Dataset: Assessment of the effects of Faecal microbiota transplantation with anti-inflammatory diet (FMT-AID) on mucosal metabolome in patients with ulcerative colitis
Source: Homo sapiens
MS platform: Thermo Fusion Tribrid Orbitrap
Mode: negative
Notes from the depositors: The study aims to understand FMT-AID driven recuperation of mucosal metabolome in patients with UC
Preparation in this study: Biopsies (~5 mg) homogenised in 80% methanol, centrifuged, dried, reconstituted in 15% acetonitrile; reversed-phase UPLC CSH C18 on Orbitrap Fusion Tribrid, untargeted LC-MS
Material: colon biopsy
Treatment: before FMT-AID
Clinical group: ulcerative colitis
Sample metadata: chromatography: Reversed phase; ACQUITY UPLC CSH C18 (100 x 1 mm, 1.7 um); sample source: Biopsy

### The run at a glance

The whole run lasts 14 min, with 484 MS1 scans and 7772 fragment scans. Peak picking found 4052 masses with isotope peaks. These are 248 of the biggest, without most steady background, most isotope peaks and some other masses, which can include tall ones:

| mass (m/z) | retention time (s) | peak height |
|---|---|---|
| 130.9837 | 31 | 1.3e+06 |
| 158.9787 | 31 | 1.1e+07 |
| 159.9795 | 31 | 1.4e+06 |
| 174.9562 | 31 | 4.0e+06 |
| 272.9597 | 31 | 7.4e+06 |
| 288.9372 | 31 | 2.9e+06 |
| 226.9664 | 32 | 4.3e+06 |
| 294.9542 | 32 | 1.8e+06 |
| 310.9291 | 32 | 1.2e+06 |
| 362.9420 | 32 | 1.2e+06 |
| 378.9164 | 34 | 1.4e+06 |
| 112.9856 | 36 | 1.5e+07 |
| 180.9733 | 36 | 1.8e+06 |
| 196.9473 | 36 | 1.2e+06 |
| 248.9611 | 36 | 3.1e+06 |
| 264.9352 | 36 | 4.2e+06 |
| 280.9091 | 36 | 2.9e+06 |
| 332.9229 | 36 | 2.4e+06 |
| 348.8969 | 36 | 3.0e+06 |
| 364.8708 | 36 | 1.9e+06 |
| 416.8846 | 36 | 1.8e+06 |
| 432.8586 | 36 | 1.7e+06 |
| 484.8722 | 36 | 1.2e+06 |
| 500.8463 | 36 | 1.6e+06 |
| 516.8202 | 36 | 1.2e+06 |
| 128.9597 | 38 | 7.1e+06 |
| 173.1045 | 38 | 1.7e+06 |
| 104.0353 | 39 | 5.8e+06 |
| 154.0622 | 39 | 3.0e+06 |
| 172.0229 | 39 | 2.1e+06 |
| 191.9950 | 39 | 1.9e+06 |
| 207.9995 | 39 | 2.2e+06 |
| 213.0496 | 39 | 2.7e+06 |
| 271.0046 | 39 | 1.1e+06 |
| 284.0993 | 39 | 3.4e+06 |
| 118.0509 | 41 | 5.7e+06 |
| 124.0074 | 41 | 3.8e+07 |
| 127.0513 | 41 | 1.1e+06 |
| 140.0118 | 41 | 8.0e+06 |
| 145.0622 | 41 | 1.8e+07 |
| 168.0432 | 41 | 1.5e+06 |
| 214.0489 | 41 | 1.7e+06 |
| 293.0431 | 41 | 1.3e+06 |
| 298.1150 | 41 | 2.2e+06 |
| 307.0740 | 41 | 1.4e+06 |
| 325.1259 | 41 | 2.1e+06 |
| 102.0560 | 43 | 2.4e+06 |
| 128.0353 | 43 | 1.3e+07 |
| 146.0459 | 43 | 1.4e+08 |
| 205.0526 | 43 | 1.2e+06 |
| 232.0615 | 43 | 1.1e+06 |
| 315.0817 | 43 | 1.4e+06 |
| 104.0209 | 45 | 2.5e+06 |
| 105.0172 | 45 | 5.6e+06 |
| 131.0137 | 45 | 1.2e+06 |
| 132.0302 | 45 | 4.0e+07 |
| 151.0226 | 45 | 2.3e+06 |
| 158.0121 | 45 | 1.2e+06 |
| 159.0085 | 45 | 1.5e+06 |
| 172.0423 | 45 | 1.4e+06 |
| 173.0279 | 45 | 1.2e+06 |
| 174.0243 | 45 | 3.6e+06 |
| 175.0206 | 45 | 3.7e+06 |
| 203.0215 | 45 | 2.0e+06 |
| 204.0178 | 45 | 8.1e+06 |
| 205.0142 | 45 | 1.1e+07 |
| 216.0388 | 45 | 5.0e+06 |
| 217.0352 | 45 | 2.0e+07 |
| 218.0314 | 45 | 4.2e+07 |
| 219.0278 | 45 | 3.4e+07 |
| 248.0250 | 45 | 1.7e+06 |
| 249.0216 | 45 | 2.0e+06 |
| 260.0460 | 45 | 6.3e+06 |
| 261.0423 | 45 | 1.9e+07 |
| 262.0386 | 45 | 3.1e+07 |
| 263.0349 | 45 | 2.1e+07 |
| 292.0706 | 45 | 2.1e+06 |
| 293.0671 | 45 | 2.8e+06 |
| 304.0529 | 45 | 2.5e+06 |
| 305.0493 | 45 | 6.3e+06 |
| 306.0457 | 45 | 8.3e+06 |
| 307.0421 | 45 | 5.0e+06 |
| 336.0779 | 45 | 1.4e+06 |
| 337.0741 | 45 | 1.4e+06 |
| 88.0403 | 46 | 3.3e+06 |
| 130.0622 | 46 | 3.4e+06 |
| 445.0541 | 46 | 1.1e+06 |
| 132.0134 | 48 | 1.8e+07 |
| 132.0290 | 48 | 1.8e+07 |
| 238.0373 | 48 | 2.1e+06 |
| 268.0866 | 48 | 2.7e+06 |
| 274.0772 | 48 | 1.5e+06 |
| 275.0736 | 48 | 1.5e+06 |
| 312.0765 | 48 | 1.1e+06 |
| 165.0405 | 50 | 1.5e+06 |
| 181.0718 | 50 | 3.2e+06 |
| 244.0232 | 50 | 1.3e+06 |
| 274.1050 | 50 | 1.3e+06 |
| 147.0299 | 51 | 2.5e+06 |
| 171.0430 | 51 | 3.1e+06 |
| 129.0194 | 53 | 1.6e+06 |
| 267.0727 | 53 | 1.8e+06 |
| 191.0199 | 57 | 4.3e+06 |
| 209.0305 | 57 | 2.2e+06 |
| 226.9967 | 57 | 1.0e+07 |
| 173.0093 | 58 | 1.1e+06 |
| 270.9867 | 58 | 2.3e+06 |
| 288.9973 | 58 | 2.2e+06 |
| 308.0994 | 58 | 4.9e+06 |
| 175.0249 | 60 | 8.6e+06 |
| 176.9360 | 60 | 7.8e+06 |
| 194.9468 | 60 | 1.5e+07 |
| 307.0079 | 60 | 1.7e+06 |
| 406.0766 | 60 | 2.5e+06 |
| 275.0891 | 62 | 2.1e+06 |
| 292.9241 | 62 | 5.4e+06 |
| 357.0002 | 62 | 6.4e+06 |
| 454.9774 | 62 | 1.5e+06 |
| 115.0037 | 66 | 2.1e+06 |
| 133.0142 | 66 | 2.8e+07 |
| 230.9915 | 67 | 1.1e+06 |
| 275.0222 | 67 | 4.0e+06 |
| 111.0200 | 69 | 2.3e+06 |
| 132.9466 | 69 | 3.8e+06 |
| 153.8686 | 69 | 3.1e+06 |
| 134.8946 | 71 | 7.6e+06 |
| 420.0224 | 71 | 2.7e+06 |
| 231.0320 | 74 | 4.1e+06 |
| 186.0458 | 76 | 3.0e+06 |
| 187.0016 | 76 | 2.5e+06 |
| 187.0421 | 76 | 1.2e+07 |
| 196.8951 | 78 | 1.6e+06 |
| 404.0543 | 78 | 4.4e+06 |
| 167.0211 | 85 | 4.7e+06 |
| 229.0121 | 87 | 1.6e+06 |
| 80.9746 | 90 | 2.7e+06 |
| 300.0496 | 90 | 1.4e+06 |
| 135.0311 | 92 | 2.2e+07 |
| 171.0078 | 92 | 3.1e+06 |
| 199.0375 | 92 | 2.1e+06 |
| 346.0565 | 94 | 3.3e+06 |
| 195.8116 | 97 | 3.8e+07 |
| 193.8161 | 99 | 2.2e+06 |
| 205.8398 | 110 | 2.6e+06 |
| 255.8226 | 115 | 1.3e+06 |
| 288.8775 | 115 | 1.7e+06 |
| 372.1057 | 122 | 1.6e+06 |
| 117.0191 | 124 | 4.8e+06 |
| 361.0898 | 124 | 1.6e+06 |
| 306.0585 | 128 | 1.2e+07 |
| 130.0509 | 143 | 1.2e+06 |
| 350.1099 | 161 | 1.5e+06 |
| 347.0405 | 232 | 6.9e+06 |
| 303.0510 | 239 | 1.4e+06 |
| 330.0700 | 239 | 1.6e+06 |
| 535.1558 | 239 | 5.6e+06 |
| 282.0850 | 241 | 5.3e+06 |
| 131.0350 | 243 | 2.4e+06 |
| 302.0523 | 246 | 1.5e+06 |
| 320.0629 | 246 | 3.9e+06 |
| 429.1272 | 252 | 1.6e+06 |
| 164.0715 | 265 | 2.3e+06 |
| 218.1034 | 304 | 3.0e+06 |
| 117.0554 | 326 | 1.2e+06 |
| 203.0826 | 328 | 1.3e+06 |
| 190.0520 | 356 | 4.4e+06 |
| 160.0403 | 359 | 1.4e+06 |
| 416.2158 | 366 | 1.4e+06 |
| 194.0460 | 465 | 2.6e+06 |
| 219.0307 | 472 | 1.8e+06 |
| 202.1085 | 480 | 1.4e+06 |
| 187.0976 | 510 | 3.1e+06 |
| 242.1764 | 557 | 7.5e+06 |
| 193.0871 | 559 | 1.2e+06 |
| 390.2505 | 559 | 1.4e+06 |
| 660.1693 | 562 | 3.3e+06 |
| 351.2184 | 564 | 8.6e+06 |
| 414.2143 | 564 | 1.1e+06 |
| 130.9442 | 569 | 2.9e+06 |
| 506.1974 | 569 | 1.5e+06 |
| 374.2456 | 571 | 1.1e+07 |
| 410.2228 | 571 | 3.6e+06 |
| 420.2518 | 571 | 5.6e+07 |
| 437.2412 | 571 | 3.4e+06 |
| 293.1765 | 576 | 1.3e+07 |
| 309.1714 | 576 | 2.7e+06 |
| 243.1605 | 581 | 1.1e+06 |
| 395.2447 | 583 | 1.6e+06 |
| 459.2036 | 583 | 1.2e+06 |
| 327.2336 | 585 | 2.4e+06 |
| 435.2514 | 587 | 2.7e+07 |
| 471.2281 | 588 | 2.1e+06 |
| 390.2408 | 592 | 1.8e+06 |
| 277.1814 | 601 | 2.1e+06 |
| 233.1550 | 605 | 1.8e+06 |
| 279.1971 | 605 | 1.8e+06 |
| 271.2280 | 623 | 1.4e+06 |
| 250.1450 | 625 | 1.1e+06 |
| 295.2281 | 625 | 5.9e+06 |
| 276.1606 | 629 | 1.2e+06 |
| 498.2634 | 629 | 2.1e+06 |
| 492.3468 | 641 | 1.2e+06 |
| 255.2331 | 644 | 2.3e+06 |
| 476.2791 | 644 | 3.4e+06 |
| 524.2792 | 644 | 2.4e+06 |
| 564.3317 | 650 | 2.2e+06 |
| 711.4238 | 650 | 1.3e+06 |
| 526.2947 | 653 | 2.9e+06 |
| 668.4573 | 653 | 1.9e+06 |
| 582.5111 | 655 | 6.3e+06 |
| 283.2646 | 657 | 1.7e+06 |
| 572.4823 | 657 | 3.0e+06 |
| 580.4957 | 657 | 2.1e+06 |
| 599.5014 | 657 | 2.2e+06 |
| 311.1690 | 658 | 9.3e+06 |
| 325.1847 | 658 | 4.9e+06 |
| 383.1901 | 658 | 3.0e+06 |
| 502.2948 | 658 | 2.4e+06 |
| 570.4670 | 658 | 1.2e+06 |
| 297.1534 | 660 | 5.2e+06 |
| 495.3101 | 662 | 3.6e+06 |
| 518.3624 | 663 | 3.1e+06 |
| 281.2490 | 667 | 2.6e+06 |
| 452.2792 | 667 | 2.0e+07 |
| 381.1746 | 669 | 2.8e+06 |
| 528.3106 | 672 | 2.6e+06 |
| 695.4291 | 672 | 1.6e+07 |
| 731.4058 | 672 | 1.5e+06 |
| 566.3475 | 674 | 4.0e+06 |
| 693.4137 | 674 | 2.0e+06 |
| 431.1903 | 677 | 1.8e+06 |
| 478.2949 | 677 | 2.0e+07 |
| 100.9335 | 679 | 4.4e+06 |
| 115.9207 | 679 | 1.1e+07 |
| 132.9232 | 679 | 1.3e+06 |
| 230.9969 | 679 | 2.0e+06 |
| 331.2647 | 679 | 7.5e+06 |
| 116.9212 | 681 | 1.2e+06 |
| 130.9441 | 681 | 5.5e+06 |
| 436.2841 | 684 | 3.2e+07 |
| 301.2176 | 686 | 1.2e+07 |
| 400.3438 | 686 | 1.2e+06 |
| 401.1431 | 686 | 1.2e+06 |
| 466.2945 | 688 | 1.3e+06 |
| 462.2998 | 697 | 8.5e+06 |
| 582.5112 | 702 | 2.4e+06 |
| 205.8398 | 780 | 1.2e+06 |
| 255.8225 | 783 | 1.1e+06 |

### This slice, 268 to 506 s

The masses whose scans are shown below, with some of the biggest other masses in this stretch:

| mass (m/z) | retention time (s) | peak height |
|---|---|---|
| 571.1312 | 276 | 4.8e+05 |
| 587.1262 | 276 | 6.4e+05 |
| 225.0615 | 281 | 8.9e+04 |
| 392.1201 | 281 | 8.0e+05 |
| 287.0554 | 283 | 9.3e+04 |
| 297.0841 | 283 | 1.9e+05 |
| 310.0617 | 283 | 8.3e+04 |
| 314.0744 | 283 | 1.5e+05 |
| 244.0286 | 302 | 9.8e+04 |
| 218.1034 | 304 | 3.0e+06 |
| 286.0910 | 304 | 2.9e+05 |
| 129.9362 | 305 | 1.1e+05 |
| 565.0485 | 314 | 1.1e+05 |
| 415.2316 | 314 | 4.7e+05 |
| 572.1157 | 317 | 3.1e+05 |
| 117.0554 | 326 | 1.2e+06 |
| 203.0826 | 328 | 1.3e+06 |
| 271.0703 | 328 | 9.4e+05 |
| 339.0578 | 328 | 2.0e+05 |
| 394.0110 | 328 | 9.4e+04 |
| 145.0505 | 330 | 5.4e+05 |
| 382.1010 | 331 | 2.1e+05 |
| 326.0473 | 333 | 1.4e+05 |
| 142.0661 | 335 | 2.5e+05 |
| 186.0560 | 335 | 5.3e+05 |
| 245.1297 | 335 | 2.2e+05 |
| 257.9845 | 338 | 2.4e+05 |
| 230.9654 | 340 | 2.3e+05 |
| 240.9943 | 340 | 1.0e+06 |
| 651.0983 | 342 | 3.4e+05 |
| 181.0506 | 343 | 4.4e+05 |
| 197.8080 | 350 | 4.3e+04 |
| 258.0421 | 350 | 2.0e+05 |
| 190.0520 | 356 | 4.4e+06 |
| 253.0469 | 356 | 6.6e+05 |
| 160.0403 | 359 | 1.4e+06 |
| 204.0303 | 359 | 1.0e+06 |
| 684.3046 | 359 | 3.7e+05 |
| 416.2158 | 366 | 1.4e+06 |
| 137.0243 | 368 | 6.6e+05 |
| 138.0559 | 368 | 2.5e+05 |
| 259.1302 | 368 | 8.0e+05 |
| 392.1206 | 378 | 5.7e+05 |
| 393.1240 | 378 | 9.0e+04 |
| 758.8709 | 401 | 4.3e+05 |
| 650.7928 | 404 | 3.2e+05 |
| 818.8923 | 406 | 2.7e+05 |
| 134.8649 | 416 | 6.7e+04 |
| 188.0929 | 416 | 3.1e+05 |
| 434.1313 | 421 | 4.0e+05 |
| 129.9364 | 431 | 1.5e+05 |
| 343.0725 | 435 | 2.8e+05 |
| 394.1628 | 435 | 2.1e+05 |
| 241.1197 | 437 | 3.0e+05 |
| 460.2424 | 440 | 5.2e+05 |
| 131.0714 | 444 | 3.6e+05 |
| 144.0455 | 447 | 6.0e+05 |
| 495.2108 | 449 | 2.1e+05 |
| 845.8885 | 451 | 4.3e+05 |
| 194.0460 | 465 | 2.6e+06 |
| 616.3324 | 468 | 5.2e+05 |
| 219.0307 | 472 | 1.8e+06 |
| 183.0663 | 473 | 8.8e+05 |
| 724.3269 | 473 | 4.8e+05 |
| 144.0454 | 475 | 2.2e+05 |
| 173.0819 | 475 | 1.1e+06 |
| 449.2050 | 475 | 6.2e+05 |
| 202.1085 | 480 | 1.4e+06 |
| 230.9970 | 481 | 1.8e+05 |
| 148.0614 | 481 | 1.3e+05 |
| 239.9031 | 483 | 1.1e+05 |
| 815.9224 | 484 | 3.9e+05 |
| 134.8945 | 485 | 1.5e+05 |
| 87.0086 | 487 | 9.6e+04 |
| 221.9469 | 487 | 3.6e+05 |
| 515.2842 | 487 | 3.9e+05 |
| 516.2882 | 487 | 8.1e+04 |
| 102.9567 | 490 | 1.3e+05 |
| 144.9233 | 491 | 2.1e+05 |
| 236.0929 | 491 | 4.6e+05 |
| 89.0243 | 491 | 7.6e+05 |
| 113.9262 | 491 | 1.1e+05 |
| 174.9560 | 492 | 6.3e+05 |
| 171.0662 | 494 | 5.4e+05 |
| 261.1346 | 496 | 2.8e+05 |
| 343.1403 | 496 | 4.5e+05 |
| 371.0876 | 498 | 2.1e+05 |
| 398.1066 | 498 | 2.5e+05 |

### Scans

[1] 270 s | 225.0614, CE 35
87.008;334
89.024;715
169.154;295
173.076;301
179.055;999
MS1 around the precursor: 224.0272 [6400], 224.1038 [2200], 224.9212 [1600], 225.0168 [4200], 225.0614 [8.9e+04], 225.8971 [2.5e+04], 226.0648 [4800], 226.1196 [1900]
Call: Ion formula C7H13O8-; adduct and structure open. Estimated probability 0.92.
Fragment ions:
- 87.008 C3H3O3-
- 89.024 C3H5O3-
- 179.055 C6H11O6- (loss of CH2O2)

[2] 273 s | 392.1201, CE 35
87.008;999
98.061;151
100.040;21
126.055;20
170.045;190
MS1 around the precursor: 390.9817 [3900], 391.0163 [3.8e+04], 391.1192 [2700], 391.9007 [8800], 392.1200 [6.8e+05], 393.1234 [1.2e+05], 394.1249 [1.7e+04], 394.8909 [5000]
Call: Likely formula C15H23NO11 ([M-H]-, ion C15H22NO11-). Estimated probability 0.92. Class: Organooxygen compounds.
Fragment ions:
- 87.008 C3H3O3-
- 98.061 C5H8NO-
- 170.045 C7H8NO4-
Structure candidates for C15H23NO11 [M-H]-, most likely first:
- CC(=O)NC1C(O)CC(O)(C(=O)O)OC1C(O)C(COC(C)=O)OC(C)=O, p=18%
- CC(=O)NC1C(O)CC(O)(C(=O)O)OC1C(OC(C)=O)C(O)COC(C)=O, p=12%
- CC(=O)NC(C(O)CC(=O)C(=O)O)C(O)C(OC(C)=O)C(O)COC(C)=O, p=3%
- none of these, p=67%

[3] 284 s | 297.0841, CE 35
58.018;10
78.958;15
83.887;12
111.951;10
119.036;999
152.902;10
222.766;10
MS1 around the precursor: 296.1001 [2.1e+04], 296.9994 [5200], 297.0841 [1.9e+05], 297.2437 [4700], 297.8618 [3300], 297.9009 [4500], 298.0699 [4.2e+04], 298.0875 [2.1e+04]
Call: [M+HCOO]- of C10H12N4O4; best candidate, uncertain: Nebularine, OCC1OC(n2cnc3cncnc32)C(O)C1O. Estimated probability 0.64.
Fragment ions:
- 119.036 C5H3N4-
Structure candidates for C10H12N4O4 [M+HCOO]-, most likely first:
- Nebularine, OCC1OC(n2cnc3cncnc32)C(O)C1O, p=64%
- none of these, p=36%

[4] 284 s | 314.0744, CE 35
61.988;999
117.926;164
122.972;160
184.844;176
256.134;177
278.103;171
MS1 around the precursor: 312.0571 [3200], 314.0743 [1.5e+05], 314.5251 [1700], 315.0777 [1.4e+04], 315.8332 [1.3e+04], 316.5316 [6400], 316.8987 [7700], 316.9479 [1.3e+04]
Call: Comes out with scan 3, and together they fit one molecule, C10H12N4O4, as [M+HCOO]- there and [M+NO3]- here. From this scan alone: Formula: undetermined. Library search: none.

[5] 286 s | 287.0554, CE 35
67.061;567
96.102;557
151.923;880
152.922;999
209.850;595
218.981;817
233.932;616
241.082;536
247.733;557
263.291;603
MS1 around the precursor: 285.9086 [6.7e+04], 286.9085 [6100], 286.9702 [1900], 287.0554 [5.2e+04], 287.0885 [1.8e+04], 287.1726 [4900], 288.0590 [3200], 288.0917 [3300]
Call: Elutes with scan 3, and together they fit one molecule, C10H12N4O4, as [M+HCOO]- there and [M+Cl]- here. Without that clue: Likely inorganic or metal-containing ion. Estimated probability 0.65.

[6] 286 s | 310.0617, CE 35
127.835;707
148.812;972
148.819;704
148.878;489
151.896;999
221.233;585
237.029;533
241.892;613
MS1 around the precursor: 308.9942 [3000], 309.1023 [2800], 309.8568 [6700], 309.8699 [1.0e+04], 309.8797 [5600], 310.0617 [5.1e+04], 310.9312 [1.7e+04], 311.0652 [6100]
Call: Likely inorganic or metal-containing ion. Estimated probability 0.65.

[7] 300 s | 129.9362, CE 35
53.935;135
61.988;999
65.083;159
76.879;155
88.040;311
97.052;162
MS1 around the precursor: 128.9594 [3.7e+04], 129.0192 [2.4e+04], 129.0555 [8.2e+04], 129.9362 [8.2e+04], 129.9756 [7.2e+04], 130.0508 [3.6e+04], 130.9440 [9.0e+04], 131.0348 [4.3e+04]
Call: Formula: undetermined. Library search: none. The spectrum may be mixed.

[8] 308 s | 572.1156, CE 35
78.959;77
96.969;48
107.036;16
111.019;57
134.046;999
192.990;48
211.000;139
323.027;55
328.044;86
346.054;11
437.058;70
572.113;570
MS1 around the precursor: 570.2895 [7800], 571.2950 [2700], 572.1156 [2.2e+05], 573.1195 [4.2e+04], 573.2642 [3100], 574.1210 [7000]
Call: Likely formula C19H24N7O12P ([M-H]-, ion C19H23N7O12P-). Estimated probability 0.99.
Fragment ions:
- 78.959 O3P-
- 96.969 H2O4P-
- 111.019 C4H3N2O2-
- 134.046 C5H4N5-
- 192.990 C5H6O6P-
- 211.000 C5H8O7P-
- 572.113 C19H23N7O12P- (precursor)
Structure candidates for C19H24N7O12P [M-H]-, most likely first:
- Nc1ncnc2c1ncn2C1OC(CO)C(OP(=O)(O)OCC2OC(n3ccc(=O)[nH]c3=O)C(O)C2O)C1O, p=48%
- Uridylyladenosine, Nc1ncnc2c1ncn2C1OC(COP(=O)(O)OC2C(CO)OC(n3ccc(=O)[nH]c3=O)C2O)C(O)C1O, p=15%
- Nc1ncnc2c1ncn2C1OC(CO)C(O)C1OP(=O)(O)OCC1OC(n2ccc(=O)[nH]c2=O)C(O)C1O, p=7%
- Nc1ncnc2c1ncn2C1OC(COP(=O)(O)OC2C(O)C(CO)OC2n2ccc(O)nc2=O)C(O)C1O, p=5%
- none of these, p=25%

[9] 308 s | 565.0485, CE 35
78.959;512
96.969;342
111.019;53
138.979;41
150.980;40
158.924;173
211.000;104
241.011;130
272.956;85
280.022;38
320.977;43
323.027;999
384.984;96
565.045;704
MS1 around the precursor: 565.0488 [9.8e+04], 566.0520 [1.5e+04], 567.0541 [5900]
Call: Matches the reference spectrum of Uridine diphosphate glucose. Formula C15H24N2O17P2, ion [M-H]-, structure O=c1nc(O)ccn1C1OC(COP(=O)(O)OP(=O)(O)OC2OC(CO)C(O)C(O)C2O)C(O)C1O. Stereochemistry is not determined. Compound class: Nucleosides, nucleotides, and analogues / Pyrimidine nucleotides.
Fragment ions:
- 78.959 O3P-
- 96.969 H2O4P-
- 111.019 C4H3N2O2-
- 138.979 C2H4O5P-
- 150.980 C3H4O5P-
- 211.000 C5H8O7P-
- 241.011 C6H10O8P-
- 280.022 C8H11NO8P-
- 320.977 C6H11O11P2-
- 323.027 C9H12N2O9P-
- 565.045 C15H23N2O17P2- (precursor)

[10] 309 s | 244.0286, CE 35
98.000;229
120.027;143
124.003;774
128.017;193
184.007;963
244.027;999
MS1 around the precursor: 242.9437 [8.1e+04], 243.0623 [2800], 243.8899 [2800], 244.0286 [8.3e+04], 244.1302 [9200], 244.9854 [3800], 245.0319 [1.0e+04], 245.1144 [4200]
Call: Level 4: C9H10NO5S-.
Fragment ions:
- 98.000 C4H2O3-•
- 128.017 C5H6NOS-
- 184.007 C7H6NO3S- (loss of C2H4O2)
- 244.027 C9H10NO5S- (precursor)

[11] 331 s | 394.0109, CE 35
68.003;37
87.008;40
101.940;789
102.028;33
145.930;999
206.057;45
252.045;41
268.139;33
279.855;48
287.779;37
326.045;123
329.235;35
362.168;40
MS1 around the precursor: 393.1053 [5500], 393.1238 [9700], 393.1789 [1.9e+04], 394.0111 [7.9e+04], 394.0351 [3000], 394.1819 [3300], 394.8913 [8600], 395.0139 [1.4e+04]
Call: Likely inorganic or metal-containing ion. This scan alone may not settle the call. Estimated probability 0.78.

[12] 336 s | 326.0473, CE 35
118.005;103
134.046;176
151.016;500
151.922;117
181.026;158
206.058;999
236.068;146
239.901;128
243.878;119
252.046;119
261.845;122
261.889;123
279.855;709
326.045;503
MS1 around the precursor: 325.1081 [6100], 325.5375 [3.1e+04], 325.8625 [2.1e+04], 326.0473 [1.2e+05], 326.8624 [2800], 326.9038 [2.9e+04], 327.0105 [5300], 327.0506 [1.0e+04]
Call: Precursor loses C2H2O3 to 252.046. Formula: undetermined. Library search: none.

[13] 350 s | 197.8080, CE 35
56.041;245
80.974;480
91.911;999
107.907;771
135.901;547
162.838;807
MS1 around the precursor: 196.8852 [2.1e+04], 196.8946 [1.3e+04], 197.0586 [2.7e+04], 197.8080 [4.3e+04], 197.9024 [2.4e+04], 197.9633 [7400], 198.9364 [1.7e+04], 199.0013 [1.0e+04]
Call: Likely inorganic or metal-containing ion. Estimated probability 0.80. The spectrum may be mixed.

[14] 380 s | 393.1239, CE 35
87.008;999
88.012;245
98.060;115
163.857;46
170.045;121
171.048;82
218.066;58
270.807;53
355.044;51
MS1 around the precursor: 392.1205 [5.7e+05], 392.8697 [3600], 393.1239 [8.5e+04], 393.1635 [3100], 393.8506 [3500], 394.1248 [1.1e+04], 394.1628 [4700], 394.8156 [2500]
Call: Likely formula C15H23NO11 ([M-H]-, ion C15H22NO11-). Estimated probability 0.84. Class: Organooxygen compounds. The selected precursor is its M+1 isotope peak.

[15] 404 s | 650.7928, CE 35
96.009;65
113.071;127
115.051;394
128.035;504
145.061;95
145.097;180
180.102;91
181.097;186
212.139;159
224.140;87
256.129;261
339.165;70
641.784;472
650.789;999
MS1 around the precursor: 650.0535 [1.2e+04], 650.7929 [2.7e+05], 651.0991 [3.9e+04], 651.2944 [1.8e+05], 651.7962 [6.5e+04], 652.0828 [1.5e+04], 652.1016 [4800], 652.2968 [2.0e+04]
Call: Likely multiply charged ion. This ion alone may not settle the call. Estimated probability 0.90.

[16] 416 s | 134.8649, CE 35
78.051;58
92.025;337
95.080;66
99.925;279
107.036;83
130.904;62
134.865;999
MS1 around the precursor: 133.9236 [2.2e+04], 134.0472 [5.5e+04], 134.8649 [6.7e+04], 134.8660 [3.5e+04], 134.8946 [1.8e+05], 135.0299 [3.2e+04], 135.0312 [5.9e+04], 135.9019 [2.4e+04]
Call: Likely inorganic or metal-containing ion. This scan alone may not settle the call. Estimated probability 0.78. The spectrum may be mixed.

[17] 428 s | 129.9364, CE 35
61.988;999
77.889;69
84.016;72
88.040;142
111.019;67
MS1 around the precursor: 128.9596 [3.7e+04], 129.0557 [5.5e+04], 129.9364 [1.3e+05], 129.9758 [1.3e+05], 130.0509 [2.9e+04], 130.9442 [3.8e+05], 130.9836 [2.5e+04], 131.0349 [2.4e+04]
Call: Formula: undetermined. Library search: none. The spectrum may be mixed.

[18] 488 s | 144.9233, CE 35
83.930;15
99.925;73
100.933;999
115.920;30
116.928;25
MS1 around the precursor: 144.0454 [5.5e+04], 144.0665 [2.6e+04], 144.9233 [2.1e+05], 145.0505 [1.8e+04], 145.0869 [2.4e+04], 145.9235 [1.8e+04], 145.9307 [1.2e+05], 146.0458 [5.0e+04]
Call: Likely inorganic or metal-containing ion. Estimated probability 0.80.

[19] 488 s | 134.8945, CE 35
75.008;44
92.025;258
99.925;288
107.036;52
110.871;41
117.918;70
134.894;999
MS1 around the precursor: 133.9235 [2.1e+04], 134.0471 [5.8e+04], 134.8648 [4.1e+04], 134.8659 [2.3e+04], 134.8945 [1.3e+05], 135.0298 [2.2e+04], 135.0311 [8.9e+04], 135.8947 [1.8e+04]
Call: Likely inorganic or metal-containing ion. Estimated probability 0.80. The spectrum may be mixed.

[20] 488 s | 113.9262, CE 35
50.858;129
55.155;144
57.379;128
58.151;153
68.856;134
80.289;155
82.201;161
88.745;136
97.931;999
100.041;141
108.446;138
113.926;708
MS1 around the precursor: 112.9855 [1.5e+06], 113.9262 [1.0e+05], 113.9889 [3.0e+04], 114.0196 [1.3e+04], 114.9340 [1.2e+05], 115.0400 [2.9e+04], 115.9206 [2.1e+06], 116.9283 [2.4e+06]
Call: Likely inorganic or metal-containing ion. This scan alone may not settle the call. Estimated probability 0.78.

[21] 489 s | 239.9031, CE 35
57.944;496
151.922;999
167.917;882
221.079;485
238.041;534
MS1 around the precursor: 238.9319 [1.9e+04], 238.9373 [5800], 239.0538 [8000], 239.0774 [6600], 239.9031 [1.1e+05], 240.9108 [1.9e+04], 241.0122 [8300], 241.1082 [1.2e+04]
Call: Likely inorganic or metal-containing ion. Estimated probability 0.65.

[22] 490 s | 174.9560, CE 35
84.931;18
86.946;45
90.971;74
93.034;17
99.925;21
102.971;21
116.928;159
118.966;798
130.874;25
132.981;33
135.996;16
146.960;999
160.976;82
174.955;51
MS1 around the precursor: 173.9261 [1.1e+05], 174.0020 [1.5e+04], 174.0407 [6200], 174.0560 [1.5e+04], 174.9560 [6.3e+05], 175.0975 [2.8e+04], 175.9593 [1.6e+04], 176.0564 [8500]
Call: Likely calcium adduct ion: CaC3H3O6-. Estimated probability 0.89.

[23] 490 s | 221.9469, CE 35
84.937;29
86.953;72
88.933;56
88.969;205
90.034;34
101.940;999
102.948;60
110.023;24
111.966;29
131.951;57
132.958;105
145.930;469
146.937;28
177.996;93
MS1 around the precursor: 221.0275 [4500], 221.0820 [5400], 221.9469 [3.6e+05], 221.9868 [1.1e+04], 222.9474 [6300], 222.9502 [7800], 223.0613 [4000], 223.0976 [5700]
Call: Likely inorganic or metal-containing ion. Estimated probability 0.80.

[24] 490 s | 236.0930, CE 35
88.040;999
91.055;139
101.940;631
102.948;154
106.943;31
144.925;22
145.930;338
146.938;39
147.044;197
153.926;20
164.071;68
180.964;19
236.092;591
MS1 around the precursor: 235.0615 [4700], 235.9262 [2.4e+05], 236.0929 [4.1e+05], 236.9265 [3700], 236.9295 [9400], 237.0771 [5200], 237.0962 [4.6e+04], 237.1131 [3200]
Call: Likely formula C12H15NO4 ([M-H]-, ion C12H14NO4-). This scan alone may not settle the call. Estimated probability 0.89.
Fragment ions:
- 88.040 C3H6NO2-
- 91.055 C7H7-
- 147.044 C9H7O2- (loss of C3H7NO2)
- 164.071 C9H10NO2- (loss of C3H4O2)
- 236.092 C12H14NO4- (precursor)
Structure candidates for C12H15NO4 [M-H]-, most likely first:
- 1-carboxyethylphenylalanine, CC(NC(Cc1ccccc1)C(=O)O)C(=O)O, p=9%
- 2-[(2-methoxyacetyl)amino]-3-phenylpropanoic acid, COCC(=O)NC(Cc1ccccc1)C(=O)O, p=8%
- N-lactoyl-phenylalanine, CC(O)C(=O)NC(Cc1ccccc1)C(=O)O, p=7%
- none of these, p=76%

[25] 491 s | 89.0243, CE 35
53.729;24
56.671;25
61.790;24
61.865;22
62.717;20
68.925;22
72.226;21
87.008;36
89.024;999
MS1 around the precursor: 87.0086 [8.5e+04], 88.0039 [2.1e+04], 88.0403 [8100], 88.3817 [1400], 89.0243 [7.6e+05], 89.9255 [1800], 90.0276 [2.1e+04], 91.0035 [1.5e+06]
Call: Ion formula C3H5O3-; adduct and structure open. This scan alone may not settle the call.

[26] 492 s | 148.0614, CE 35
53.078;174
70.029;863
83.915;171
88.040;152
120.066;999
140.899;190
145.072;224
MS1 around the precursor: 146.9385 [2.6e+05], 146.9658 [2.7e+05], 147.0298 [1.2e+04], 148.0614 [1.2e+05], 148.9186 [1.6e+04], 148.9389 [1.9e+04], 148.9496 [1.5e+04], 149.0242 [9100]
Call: Best ion formula, uncertain: C5H10NO4-. This scan alone may not settle the call. Estimated probability 0.89.
Fragment ions:
- 70.029 C3H4NO- (loss of C2H6O3)
- 88.040 C3H6NO2- (loss of C2H4O2)
- 120.066 C4H10NO3- (loss of CO)

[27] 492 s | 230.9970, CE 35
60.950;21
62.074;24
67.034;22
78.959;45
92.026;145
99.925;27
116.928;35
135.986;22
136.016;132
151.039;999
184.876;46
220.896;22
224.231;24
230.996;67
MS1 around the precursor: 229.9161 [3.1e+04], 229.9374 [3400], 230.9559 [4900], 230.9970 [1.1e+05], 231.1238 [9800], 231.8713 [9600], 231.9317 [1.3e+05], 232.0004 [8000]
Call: Likely formula C8H8O6S ([M-H]-, ion C8H7O6S-). Estimated probability 0.98.
Fragment ions:
- 92.026 C6H4O-•
- 136.016 C7H4O3-•
- 151.039 C8H7O3- (loss of SO3)
- 230.996 C8H7O6S- (precursor)
Structure candidates for C8H8O6S [M-H]-, most likely first:
- methyl-4-hydroxybenzoate O-sulfate, COC(=O)c1ccc(OS(=O)(=O)O)cc1, p=49%
- Vanillin-4-sulfate, COc1cc(C=O)ccc1OS(=O)(=O)O, p=4%
- COC(=O)c1cccc(OS(=O)(=O)O)c1 (in silico), p=3%
- none of these, p=44%

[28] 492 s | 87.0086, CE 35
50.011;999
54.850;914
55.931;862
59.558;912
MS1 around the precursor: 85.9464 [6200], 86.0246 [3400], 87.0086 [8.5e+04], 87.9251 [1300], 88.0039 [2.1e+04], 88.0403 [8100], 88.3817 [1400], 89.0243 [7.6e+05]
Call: Ion formula C3H3O3-; adduct and structure open. May be an in-source fragment. Much of the strong signal is not assigned to this ion.

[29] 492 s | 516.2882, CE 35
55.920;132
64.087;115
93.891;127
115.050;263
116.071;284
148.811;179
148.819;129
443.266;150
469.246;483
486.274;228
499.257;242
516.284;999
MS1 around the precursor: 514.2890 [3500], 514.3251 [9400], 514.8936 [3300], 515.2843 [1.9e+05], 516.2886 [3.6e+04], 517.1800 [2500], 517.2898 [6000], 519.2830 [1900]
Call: Ion formula C22H39N6O8-; adduct and structure open. The selected precursor is its M+1 isotope peak.

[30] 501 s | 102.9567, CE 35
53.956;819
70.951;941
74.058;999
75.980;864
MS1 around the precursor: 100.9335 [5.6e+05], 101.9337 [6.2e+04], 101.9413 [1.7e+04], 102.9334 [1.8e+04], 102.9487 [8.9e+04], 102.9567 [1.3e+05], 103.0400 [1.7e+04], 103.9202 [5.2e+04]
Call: Likely inorganic or metal-containing ion. Estimated probability 0.65. The spectrum may be mixed.

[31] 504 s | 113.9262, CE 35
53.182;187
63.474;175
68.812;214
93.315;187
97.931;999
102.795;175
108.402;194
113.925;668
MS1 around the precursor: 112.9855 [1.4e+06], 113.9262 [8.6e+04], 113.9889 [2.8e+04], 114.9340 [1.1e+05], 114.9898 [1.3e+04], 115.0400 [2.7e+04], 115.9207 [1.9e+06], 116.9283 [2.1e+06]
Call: Likely inorganic or metal-containing ion. This scan alone may not settle the call. Estimated probability 0.78.

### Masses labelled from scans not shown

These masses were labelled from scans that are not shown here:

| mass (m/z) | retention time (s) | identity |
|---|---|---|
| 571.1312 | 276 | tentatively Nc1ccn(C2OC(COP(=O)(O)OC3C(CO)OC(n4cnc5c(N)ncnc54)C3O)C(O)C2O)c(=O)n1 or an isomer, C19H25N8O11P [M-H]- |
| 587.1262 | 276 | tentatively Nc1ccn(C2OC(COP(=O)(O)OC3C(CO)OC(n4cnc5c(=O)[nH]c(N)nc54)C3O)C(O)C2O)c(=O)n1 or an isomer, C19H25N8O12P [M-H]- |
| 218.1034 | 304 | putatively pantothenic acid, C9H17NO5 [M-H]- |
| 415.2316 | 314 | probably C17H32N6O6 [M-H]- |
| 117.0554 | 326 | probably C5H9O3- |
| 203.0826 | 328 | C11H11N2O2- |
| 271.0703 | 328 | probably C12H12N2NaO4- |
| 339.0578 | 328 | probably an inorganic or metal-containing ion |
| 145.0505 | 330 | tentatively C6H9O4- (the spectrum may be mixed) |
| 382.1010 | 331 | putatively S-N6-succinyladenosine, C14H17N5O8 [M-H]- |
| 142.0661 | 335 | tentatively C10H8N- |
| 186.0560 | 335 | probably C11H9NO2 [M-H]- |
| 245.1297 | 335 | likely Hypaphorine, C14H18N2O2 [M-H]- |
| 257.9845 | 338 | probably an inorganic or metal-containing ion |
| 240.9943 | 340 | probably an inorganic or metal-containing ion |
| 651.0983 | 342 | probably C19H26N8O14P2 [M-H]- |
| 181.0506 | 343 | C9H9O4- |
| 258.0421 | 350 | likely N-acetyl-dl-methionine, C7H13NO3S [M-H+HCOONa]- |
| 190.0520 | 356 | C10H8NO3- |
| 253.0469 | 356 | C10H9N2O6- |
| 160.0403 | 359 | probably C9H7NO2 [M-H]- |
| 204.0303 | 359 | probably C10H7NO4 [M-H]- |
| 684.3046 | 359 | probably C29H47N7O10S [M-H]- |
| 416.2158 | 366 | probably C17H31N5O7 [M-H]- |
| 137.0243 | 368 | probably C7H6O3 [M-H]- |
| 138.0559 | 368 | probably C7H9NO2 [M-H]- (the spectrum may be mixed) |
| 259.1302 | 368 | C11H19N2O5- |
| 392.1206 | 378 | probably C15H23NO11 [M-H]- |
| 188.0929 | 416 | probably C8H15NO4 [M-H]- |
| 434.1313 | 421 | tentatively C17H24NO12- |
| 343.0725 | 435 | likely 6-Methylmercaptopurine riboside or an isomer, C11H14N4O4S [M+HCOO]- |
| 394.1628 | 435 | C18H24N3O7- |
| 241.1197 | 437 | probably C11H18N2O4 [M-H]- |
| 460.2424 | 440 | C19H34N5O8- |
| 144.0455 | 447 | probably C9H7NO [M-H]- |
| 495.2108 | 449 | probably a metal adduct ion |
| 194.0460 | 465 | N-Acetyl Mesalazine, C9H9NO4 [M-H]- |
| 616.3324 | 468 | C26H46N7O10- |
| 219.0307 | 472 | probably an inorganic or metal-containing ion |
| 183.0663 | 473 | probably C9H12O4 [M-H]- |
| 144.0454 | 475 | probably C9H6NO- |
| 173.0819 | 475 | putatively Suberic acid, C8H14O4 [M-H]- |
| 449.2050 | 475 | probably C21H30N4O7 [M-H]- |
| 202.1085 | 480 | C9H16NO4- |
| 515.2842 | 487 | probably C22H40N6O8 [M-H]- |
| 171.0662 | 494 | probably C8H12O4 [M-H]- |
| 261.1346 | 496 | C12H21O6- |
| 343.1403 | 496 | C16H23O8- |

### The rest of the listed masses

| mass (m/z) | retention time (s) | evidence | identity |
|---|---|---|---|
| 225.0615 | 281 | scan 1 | C7H13O8- |
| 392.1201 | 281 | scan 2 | probably C15H23NO11 [M-H]- |
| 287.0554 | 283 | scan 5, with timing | probably [M+Cl]- of the molecule that gives 297.0841 (tentatively Nebularine) |
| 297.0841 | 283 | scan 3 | tentatively Nebularine, C10H12N4O4 [M+HCOO]- |
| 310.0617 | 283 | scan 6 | probably an inorganic or metal-containing ion |
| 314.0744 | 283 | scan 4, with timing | probably [M+NO3]- of the molecule that gives 297.0841 (tentatively Nebularine) |
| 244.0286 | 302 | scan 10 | C9H10NO5S- |
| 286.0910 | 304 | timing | probably [M-H+HCOONa]- of the molecule that gives 218.1034 (putatively pantothenic acid) |
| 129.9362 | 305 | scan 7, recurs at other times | not assigned (perhaps background, or a peak's tail) |
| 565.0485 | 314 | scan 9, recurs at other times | putatively Uridine diphosphate glucose or an isomer, C15H24N2O17P2 [M-H]- (perhaps background, or a peak's tail) |
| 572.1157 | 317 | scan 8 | probably C19H24N7O12P [M-H]- |
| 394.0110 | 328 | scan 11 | probably an inorganic or metal-containing ion |
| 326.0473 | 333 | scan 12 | not assigned |
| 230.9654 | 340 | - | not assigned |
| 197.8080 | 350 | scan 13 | probably an inorganic or metal-containing ion |
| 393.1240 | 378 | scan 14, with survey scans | probably an isotope peak of 392.1206 |
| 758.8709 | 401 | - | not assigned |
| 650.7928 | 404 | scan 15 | probably a multiply charged ion |
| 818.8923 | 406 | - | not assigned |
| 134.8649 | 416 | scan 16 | probably an inorganic or metal-containing ion |
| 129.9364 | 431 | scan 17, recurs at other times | not assigned (perhaps background, or a peak's tail) |
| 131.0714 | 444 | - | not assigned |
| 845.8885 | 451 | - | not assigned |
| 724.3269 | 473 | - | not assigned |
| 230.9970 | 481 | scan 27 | probably C8H8O6S [M-H]- |
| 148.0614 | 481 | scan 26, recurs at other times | tentatively C5H10NO4- (perhaps background, or a peak's tail) |
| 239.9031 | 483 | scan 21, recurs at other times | probably an inorganic or metal-containing ion (perhaps background, or a peak's tail) |
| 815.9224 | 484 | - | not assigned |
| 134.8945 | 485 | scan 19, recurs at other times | probably an inorganic or metal-containing ion (perhaps background, or a peak's tail) |
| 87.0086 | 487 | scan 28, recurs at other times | probably C3H3O3- (the spectrum may be mixed) (perhaps background, or a peak's tail) |
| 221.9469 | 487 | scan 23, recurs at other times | probably an inorganic or metal-containing ion (perhaps background, or a peak's tail) |
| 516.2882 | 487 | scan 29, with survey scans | probably an isotope peak of 515.2842 |
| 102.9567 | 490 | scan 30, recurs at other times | probably an inorganic or metal-containing ion (perhaps background, or a peak's tail) |
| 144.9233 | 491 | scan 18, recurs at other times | probably an inorganic or metal-containing ion (perhaps background, or a peak's tail) |
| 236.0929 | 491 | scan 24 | probably C12H15NO4 [M-H]- |
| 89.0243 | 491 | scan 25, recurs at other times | probably C3H5O3- (perhaps background, or a peak's tail) |
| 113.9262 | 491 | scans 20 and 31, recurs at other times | probably an inorganic or metal-containing ion (perhaps background, or a peak's tail) |
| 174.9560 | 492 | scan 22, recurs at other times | probably a calcium adduct ion (perhaps background, or a peak's tail) |
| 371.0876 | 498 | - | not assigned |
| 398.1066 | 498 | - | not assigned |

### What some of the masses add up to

- At 283 s, 3 masses probably come from one molecule, tentatively Nebularine (C10H12N4O4): 297.0841 [M+HCOO]-, 287.0554 [M+Cl]- and 314.0744 [M+NO3]-.
- At 304 s, 2 masses probably come from one molecule, putatively pantothenic acid (C9H17NO5): 218.1034 [M-H]- and 286.0910 [M-H+HCOONa]-.